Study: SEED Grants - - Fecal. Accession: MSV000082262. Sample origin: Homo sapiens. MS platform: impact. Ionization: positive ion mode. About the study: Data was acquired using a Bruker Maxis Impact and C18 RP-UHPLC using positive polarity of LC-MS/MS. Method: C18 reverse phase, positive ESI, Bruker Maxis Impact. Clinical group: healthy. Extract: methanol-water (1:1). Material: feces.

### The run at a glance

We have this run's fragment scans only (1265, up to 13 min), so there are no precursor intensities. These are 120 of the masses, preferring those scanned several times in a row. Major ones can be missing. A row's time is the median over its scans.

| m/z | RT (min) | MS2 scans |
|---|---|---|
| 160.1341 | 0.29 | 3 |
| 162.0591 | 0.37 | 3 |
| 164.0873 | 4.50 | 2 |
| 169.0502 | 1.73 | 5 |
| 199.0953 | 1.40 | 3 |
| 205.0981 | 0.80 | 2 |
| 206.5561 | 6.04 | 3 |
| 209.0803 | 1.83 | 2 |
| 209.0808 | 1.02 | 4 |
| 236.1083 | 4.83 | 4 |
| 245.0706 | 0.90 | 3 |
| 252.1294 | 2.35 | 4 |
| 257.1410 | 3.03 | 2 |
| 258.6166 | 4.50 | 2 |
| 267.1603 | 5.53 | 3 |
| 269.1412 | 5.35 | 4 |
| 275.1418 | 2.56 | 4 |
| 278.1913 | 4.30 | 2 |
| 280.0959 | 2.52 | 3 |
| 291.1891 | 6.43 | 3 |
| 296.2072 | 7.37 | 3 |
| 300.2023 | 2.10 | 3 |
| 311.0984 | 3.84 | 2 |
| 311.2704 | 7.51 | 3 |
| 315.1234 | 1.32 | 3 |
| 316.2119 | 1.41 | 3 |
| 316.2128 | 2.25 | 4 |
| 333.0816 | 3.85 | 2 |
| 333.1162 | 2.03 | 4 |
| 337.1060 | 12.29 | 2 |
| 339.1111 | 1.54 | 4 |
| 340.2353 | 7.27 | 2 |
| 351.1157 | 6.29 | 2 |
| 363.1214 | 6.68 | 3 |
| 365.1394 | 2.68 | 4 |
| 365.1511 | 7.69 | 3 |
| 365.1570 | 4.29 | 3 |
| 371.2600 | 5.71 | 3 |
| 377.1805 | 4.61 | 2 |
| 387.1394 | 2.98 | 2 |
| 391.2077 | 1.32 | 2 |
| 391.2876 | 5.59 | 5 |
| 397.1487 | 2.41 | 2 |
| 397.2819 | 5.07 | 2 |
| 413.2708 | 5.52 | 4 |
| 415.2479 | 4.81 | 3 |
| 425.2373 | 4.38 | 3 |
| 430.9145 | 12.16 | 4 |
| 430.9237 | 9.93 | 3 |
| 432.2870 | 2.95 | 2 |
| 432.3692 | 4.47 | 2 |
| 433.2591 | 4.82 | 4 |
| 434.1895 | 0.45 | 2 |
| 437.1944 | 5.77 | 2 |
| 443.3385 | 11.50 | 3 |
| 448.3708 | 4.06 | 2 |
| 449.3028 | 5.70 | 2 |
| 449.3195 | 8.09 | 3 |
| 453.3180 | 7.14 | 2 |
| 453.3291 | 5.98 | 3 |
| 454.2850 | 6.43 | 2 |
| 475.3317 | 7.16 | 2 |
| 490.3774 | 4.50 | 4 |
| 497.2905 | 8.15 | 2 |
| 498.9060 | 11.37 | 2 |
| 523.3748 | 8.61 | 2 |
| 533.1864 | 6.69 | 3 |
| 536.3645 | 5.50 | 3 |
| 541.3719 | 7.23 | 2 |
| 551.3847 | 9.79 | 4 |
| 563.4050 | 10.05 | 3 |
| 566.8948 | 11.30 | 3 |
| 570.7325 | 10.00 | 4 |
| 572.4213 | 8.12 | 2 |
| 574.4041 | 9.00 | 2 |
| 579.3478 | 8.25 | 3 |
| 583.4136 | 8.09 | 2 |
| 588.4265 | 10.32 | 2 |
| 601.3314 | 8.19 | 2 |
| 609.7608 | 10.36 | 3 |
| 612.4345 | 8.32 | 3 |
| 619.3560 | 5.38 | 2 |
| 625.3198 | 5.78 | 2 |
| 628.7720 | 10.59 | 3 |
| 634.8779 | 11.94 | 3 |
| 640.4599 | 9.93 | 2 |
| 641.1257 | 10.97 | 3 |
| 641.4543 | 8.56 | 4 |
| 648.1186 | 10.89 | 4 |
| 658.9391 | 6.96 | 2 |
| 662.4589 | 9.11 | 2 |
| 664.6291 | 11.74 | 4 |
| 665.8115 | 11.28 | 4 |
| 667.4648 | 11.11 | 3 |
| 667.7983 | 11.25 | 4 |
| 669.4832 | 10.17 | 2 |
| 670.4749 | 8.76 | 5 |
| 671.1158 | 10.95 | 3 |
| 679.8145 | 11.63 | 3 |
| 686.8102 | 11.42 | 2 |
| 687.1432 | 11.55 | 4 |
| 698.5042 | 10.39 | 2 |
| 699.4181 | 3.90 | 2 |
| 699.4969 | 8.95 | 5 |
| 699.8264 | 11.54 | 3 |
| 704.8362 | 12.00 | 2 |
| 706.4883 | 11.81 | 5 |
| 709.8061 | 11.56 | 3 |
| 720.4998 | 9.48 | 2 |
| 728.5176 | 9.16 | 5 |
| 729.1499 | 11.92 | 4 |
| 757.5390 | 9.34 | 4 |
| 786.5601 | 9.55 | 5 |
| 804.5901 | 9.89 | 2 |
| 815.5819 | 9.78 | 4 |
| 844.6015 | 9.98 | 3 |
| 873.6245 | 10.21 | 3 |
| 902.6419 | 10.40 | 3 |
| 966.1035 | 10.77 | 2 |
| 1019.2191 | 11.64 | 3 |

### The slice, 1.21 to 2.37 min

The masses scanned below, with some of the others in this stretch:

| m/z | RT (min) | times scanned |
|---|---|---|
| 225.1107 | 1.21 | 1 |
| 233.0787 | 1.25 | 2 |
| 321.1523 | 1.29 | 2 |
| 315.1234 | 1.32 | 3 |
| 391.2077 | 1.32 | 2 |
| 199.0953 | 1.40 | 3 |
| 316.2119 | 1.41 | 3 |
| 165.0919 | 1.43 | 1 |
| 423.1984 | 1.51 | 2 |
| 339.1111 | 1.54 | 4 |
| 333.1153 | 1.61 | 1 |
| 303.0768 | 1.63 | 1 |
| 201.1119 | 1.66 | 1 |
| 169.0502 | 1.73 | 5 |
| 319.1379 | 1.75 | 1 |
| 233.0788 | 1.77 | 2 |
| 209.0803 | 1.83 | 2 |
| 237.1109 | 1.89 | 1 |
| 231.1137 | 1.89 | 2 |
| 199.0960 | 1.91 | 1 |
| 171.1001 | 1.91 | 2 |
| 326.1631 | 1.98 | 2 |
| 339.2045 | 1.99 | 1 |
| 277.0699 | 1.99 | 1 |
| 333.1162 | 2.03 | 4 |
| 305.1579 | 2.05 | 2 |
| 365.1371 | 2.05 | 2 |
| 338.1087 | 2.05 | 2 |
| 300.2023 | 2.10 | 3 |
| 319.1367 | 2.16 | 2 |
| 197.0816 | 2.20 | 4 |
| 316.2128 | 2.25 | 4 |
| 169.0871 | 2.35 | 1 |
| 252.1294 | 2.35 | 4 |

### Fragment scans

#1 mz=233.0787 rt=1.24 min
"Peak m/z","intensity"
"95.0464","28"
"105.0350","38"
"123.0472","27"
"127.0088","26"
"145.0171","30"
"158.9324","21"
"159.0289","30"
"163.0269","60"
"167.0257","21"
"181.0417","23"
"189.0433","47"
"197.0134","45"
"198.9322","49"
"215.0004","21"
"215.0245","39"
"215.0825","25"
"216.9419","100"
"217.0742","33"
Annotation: Best ion formula, uncertain: C11H14NaO4+. Another ion of the same compound would help confirm this. Much of the strong signal is not assigned to this ion.

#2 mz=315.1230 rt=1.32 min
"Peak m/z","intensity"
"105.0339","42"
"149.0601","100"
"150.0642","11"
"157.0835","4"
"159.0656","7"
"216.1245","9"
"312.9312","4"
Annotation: Likely Diethylene glycol dibenzoate, O=C(OCCOCCOC(=O)c1ccccc1)c1ccccc1 (C18H18O5, [M+H]+). This scan alone may not settle the call.
Possible structures for C18H18O5 [M+H]+ (probability): Diethylene glycol dibenzoate, O=C(OCCOCCOC(=O)c1ccccc1)c1ccccc1: 0.74 | not listed: 0.26

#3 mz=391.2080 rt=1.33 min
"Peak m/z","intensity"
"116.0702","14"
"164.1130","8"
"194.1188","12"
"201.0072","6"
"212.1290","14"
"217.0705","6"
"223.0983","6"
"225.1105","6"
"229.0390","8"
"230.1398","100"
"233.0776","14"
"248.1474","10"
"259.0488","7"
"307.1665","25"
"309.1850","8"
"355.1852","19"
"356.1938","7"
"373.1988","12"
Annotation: Peaks explained: 355.1852 C17H27N2O6+, 307.1665 C16H23N2O4+, 230.1398 C11H20NO4+. C17H31N2O8+; most likely C17H30N2O8 as [M+H]+. No structure assigned. Likely class: Carboxylic acids and derivatives.
Possible structures for C17H30N2O8 [M+H]+ (probability): CC(C)CC(NCC(=O)C(O)C(O)C(O)CO)C(=O)N1CCCC1C(=O)O (in silico): 0.16 | not listed: 0.84

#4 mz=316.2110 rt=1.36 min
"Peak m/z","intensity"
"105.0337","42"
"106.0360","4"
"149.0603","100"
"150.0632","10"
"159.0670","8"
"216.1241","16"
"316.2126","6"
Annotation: Best ion formula, uncertain: C16H30NO5+. This scan alone may not settle the call.
Possible structures for C16H29NO5 [M+H]+ (probability): COC(=O)CCC(=O)OCCN1C(C)(C)CC(O)CC1(C)C: 0.21 | C=C(CC(=O)OC)OOCCN1C(C)(C)CC(O)CC1(C)C: 0.09 | not listed: 0.70

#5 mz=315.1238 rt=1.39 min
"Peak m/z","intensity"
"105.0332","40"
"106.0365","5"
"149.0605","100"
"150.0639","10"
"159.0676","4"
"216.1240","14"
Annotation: Likely Diethylene glycol dibenzoate, O=C(OCCOCCOC(=O)c1ccccc1)c1ccccc1 (C18H18O5, [M+H]+). This scan alone may not settle the call.
Possible structures for C18H18O5 [M+H]+ (probability): Diethylene glycol dibenzoate, O=C(OCCOCCOC(=O)c1ccccc1)c1ccccc1: 0.75 | not listed: 0.25

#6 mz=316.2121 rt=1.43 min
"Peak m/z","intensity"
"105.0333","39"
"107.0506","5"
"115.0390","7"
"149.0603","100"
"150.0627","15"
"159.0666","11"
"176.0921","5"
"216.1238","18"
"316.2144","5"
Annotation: Best ion formula, uncertain: C16H30NO5+. This scan alone may not settle the call.
Possible structures for C16H29NO5 [M+H]+ (probability): COC(=O)CCC(=O)OCCN1C(C)(C)CC(O)CC1(C)C: 0.21 | C=C(CC(=O)OC)OOCCN1C(C)(C)CC(O)CC1(C)C: 0.09 | not listed: 0.70

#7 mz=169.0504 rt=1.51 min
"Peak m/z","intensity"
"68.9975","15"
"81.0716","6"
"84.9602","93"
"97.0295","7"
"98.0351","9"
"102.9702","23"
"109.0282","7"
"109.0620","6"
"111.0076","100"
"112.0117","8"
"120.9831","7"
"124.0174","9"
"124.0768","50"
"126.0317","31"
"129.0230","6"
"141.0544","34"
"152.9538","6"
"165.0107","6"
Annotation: Fragment formulas: 141.0544 C7H9O3+, 111.0076 C5H3O3+. Tentatively 2,6-Dimethoxyquinone, COC1=CC(=O)C=C(OC)C1=O (C8H8O4, [M+H]+). Likely class: Organooxygen compounds.
Possible structures for C8H8O4 [M+H]+ (probability): 2,6-Dimethoxyquinone, COC1=CC(=O)C=C(OC)C1=O: 0.51 | 2,5-Dimethoxy-1,4-benzoquinone, COC1=CC(=O)C(OC)=CC1=O: 0.14 | 3,5-dimethoxycyclohexa-3,5-diene-1,2-dione, COC1=CC(=O)C(=O)C(OC)=C1: 0.06 | 4,5-dimethoxycyclohexa-3,5-diene-1,2-dione, COC1=CC(=O)C(=O)C=C1OC: 0.05 | 2,3-Dimethoxy-1,4-benzoquinone, COC1=C(OC)C(=O)C=CC1=O: 0.03 | not listed: 0.21

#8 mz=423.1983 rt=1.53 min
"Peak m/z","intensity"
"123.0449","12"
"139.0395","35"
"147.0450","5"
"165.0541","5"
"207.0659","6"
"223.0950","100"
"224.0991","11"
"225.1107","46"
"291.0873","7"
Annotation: Best ion formula, uncertain: C20H32NaO8+. This scan alone may not settle the call.

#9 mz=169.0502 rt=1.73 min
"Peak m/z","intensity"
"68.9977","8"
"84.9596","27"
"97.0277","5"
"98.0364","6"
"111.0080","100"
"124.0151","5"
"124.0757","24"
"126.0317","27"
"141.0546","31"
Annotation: Fragments: 141.0546 C7H9O3+, 111.0080 C5H3O3+, 68.9977 C3HO2+. Tentatively 2,6-Dimethoxyquinone, COC1=CC(=O)C=C(OC)C1=O (C8H8O4, [M+H]+). Likely class: Organooxygen compounds.
Possible structures for C8H8O4 [M+H]+ (probability): 2,6-Dimethoxyquinone, COC1=CC(=O)C=C(OC)C1=O: 0.59 | 2,5-Dimethoxy-1,4-benzoquinone, COC1=CC(=O)C(OC)=CC1=O: 0.14 | 4,5-dimethoxycyclohexa-3,5-diene-1,2-dione, COC1=CC(=O)C(=O)C=C1OC: 0.05 | 3,5-dimethoxycyclohexa-3,5-diene-1,2-dione, COC1=CC(=O)C(=O)C(OC)=C1: 0.04 | not listed: 0.18

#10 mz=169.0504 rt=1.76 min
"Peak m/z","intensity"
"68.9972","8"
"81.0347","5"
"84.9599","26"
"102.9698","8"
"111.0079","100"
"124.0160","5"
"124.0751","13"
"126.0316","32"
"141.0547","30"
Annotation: Assigned ions: 141.0547 C7H9O3+, 111.0079 C5H3O3+, 81.0347 C5H5O+, 68.9972 C3HO2+. Tentatively 2,6-Dimethoxyquinone, COC1=CC(=O)C=C(OC)C1=O (C8H8O4, [M+H]+). Likely class: Organooxygen compounds.
Possible structures for C8H8O4 [M+H]+ (probability): 2,6-Dimethoxyquinone, COC1=CC(=O)C=C(OC)C1=O: 0.59 | 2,5-Dimethoxy-1,4-benzoquinone, COC1=CC(=O)C(OC)=CC1=O: 0.14 | 4,5-dimethoxycyclohexa-3,5-diene-1,2-dione, COC1=CC(=O)C(=O)C=C1OC: 0.05 | 3,5-dimethoxycyclohexa-3,5-diene-1,2-dione, COC1=CC(=O)C(=O)C(OC)=C1: 0.04 | not listed: 0.18

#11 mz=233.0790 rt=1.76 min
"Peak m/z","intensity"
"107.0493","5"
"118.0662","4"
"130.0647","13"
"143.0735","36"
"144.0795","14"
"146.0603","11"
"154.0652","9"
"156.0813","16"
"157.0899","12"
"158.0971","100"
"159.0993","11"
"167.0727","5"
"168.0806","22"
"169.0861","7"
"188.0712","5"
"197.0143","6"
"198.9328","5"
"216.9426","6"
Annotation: Ion formula C11H14NaO4+; adduct and structure open. Another ion of the same compound would help confirm this. Much of the strong signal is not assigned to this ion.

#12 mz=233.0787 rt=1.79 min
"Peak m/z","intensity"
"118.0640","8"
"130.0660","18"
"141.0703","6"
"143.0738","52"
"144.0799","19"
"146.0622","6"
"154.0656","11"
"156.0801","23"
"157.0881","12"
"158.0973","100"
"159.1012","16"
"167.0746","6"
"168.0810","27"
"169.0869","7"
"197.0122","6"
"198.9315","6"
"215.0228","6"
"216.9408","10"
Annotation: Best ion formula, uncertain: C11H14NaO4+. Another ion of the same compound would help confirm this. Much of the strong signal is not assigned to this ion.

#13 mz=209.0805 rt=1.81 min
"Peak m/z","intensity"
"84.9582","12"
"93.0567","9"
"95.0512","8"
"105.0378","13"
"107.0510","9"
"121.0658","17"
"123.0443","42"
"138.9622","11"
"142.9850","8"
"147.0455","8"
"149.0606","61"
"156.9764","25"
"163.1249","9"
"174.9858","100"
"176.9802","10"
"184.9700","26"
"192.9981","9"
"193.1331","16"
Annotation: Best ion formula, uncertain: C11H13O4+. This spectrum alone may not be enough to confirm it. Much of the strong signal is not assigned to this ion.

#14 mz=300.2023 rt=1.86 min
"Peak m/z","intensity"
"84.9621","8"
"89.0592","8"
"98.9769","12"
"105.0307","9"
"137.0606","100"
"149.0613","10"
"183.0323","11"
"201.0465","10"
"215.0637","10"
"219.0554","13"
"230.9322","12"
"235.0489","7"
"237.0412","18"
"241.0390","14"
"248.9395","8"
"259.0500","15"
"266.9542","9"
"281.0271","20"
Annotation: Best ion formula, uncertain: C12H30NO7+. This scan alone may not settle the call. Much of the strong signal is not assigned to this ion.

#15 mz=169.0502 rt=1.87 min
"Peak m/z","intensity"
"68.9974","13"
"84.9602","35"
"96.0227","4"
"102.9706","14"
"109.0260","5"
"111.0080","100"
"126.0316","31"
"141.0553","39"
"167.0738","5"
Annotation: Fragment formulas: 141.0553 C7H9O3+, 111.0080 C5H3O3+, 68.9974 C3HO2+. Tentatively 2,6-Dimethoxyquinone, COC1=CC(=O)C=C(OC)C1=O (C8H8O4, [M+H]+). Likely class: Organooxygen compounds.
Possible structures for C8H8O4 [M+H]+ (probability): 2,6-Dimethoxyquinone, COC1=CC(=O)C=C(OC)C1=O: 0.59 | 2,5-Dimethoxy-1,4-benzoquinone, COC1=CC(=O)C(OC)=CC1=O: 0.14 | 4,5-dimethoxycyclohexa-3,5-diene-1,2-dione, COC1=CC(=O)C(=O)C=C1OC: 0.05 | 3,5-dimethoxycyclohexa-3,5-diene-1,2-dione, COC1=CC(=O)C(=O)C(OC)=C1: 0.04 | not listed: 0.18

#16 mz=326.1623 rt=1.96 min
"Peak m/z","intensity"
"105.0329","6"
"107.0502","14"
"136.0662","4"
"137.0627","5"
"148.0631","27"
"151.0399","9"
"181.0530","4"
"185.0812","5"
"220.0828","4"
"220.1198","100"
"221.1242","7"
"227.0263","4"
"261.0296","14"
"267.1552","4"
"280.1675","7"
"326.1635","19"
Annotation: Assigned product ions: 220.1198 C10H14N5O+, 148.0631 C6H6N5+, 107.0502 C7H7O+, 105.0329 C7H5O+. Best ion formula, uncertain: C17H20N5O2+.
Possible structures for C17H19N5O2 [M+H]+ (probability): 4-[[[9-(oxan-2-yl)purin-6-yl]amino]methyl]phenol, Oc1ccc(CNc2ncnc3c2ncn3C2CCCCO2)cc1: 0.43 | 2-[[[9-(oxan-2-yl)purin-6-yl]amino]methyl]phenol, Oc1ccccc1CNc1ncnc2c1ncn2C1CCCCO1: 0.03 | not listed: 0.54

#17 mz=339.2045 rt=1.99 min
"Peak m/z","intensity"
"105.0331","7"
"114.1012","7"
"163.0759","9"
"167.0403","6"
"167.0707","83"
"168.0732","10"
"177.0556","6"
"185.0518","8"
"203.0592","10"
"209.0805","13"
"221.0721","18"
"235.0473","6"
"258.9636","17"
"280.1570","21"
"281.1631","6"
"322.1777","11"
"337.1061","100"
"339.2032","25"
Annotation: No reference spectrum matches. Formula: undetermined. Mass differences fit NH3 to 322.1777. Fragments with one fitting formula: 114.1012 C5H12N3+.

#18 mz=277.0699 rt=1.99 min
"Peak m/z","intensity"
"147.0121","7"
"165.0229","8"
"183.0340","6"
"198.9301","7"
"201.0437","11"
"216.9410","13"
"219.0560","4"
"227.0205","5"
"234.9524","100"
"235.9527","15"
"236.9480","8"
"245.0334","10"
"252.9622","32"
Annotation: Reads as inorganic or metal-containing ion.

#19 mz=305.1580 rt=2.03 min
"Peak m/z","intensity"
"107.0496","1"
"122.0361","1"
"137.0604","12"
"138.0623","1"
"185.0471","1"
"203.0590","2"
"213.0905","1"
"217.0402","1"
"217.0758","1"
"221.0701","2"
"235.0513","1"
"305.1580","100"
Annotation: Likely Hexaethylene glycol, OCCOCCOCCOCCOCCOCCO (C12H26O7, [M+Na]+). Another ion of the same compound would help confirm this.

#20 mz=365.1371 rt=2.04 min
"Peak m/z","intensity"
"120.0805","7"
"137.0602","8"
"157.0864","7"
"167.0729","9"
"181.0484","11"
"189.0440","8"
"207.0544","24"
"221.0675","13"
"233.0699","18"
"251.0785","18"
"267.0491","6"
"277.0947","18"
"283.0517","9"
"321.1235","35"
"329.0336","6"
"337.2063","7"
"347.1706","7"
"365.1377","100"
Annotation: Reads as metal adduct ion.

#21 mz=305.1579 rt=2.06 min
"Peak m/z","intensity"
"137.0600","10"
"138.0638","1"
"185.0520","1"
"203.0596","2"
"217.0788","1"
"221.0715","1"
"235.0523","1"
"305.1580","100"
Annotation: Likely Hexaethylene glycol, OCCOCCOCCOCCOCCOCCO (C12H26O7, [M+Na]+). Another ion of the same compound would help confirm this.

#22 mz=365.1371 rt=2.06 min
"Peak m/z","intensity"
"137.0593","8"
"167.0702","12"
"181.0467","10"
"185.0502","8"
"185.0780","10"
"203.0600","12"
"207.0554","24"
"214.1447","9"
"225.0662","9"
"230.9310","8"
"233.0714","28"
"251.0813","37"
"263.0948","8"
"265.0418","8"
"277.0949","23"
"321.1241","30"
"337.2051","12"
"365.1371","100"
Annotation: Ion formula C20H22NaO5+; adduct and structure open. Another ion of the same compound would help confirm this.

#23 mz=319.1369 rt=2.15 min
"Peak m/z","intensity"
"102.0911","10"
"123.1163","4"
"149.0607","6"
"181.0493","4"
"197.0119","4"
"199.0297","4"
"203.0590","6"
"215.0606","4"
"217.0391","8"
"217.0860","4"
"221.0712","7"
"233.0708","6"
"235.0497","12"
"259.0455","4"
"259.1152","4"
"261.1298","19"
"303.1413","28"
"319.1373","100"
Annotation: Fragment formulas: 261.1298 C10H22NaO6+, 149.0607 C9H9O2+. Best ion formula, uncertain: C12H24NaO8+.

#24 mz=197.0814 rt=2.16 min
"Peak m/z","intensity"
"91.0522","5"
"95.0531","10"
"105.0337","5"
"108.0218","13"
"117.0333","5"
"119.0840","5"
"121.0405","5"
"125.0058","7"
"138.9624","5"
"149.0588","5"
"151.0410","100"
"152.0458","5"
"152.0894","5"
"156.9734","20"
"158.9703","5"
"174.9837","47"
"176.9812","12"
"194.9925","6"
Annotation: Fragments: 151.0410 C8H7O3+, 149.0588 C9H9O2+, 105.0337 C7H5O+. Best ion formula, uncertain: C10H13O4+.
Possible structures for C10H12O4 [M+H]+ (probability): Ethyl vanillate, CCOC(=O)c1ccc(O)c(OC)c1: 0.29 | not listed: 0.71

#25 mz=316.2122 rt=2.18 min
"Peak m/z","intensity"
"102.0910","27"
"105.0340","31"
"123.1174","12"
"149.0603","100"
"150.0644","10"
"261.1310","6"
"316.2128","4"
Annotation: C16H30NO5+; most likely C16H29NO5 as [M+H]+. No structure assigned. This scan alone may not settle the call.
Possible structures for C16H29NO5 [M+H]+ (probability): COC(=O)CCC(=O)OCCN1C(C)(C)CC(O)CC1(C)C: 0.09 | CC1(C)CC(OC(=O)CCCC(=O)O)CC(C)(C)N1CCO (in silico): 0.03 | not listed: 0.88

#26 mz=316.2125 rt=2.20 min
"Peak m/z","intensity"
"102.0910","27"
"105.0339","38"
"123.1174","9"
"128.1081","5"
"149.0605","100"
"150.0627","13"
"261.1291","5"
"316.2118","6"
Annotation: C16H30NO5+; most likely C16H29NO5 as [M+H]+. No structure assigned. This scan alone may not settle the call.
Possible structures for C16H29NO5 [M+H]+ (probability): COC(=O)CCC(=O)OCCN1C(C)(C)CC(O)CC1(C)C: 0.09 | CC1(C)CC(OC(=O)CCCC(=O)O)CC(C)(C)N1CCO (in silico): 0.03 | not listed: 0.88

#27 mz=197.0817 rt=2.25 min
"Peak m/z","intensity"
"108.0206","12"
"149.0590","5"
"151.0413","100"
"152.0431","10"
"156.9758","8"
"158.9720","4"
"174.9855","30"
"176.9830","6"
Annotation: Best ion formula, uncertain: C10H13O4+. Much of the strong signal is not assigned to this ion.

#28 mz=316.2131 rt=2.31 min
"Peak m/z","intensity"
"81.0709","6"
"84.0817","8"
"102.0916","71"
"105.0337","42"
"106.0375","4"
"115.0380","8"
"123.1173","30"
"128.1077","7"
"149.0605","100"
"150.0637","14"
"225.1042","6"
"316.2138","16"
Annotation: Fragment formulas: 149.0605 C9H9O2+, 105.0337 C7H5O+, 102.0916 C5H12NO+. C16H30NO5+; most likely C16H29NO5 as [M+H]+. No structure assigned. Likely class: Fatty Acyls.
Possible structures for C16H29NO5 [M+H]+ (probability): COC(=O)CCC(=O)OCCN1C(C)(C)CC(O)CC1(C)C: 0.21 | COC(=O)CCC(=O)OC1CC(C)(C)N(CCO)C(C)(C)C1 (in silico): 0.06 | not listed: 0.73

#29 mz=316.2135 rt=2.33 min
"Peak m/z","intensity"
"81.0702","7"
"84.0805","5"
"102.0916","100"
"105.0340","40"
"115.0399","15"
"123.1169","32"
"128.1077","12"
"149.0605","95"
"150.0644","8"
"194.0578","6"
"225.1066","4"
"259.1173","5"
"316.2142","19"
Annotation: C16H30NO5+; most likely C16H29NO5 as [M+H]+. No structure assigned. This scan alone may not settle the call.
Possible structures for C16H29NO5 [M+H]+ (probability): COC(=O)CCC(=O)OCCN1C(C)(C)CC(O)CC1(C)C: 0.09 | CC1(C)CC(OC(=O)CCCC(=O)O)CC(C)(C)N1CCO (in silico): 0.03 | not listed: 0.88

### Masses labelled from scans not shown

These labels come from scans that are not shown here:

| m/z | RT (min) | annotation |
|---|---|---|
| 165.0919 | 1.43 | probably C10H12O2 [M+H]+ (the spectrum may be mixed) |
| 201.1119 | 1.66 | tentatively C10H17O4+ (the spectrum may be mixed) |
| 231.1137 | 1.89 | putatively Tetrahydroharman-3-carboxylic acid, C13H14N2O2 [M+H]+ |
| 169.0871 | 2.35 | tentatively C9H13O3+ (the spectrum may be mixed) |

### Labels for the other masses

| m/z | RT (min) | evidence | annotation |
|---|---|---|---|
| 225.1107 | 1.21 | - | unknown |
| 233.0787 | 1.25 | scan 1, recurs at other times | tentatively C11H14NaO4+ (the spectrum may be mixed) (perhaps background, or a peak's tail) |
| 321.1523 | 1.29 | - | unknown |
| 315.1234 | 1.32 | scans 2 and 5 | likely Diethylene glycol dibenzoate, C18H18O5 [M+H]+, usually a lab contaminant |
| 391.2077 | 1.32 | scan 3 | probably C17H30N2O8 [M+H]+ |
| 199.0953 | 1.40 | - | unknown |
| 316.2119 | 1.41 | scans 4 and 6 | tentatively C16H30NO5+ |
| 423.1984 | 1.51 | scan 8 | tentatively C20H32NaO8+ |
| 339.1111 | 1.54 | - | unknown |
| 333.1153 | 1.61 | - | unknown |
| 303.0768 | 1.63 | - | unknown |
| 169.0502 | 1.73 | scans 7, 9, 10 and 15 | tentatively 2,6-Dimethoxyquinone, C8H8O4 [M+H]+ |
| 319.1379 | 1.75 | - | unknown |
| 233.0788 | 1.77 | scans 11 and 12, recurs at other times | probably C11H14NaO4+ (the spectrum may be mixed) (perhaps background, or a peak's tail) |
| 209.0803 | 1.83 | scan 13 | tentatively C11H13O4+ (the spectrum may be mixed) |
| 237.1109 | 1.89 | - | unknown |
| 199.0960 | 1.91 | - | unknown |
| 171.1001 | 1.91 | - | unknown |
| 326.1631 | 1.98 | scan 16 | tentatively C17H20N5O2+ |
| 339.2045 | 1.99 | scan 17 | unknown |
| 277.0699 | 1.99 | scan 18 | probably an inorganic or metal-containing ion |
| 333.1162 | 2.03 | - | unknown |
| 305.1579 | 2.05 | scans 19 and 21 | likely Hexaethylene glycol, C12H26O7 [M+Na]+, usually a lab contaminant |
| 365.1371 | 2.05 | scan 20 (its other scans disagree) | probably a metal adduct ion |
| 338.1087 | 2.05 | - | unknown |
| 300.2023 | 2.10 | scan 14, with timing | probably [M+NH4]+ of the molecule that gives 305.1579 (likely Hexaethylene glycol), usually a lab contaminant |
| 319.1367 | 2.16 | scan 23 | tentatively C12H24NaO8+ |
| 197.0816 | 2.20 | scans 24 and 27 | tentatively C10H13O4+ |
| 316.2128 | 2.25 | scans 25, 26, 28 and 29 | probably C16H29NO5 [M+H]+ |
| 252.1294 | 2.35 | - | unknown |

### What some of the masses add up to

- At 2.05 min, 2 masses probably come from one molecule, likely Hexaethylene glycol (C12H26O7), usually a lab contaminant: 305.1579 [M+Na]+ and 300.2023 [M+NH4]+.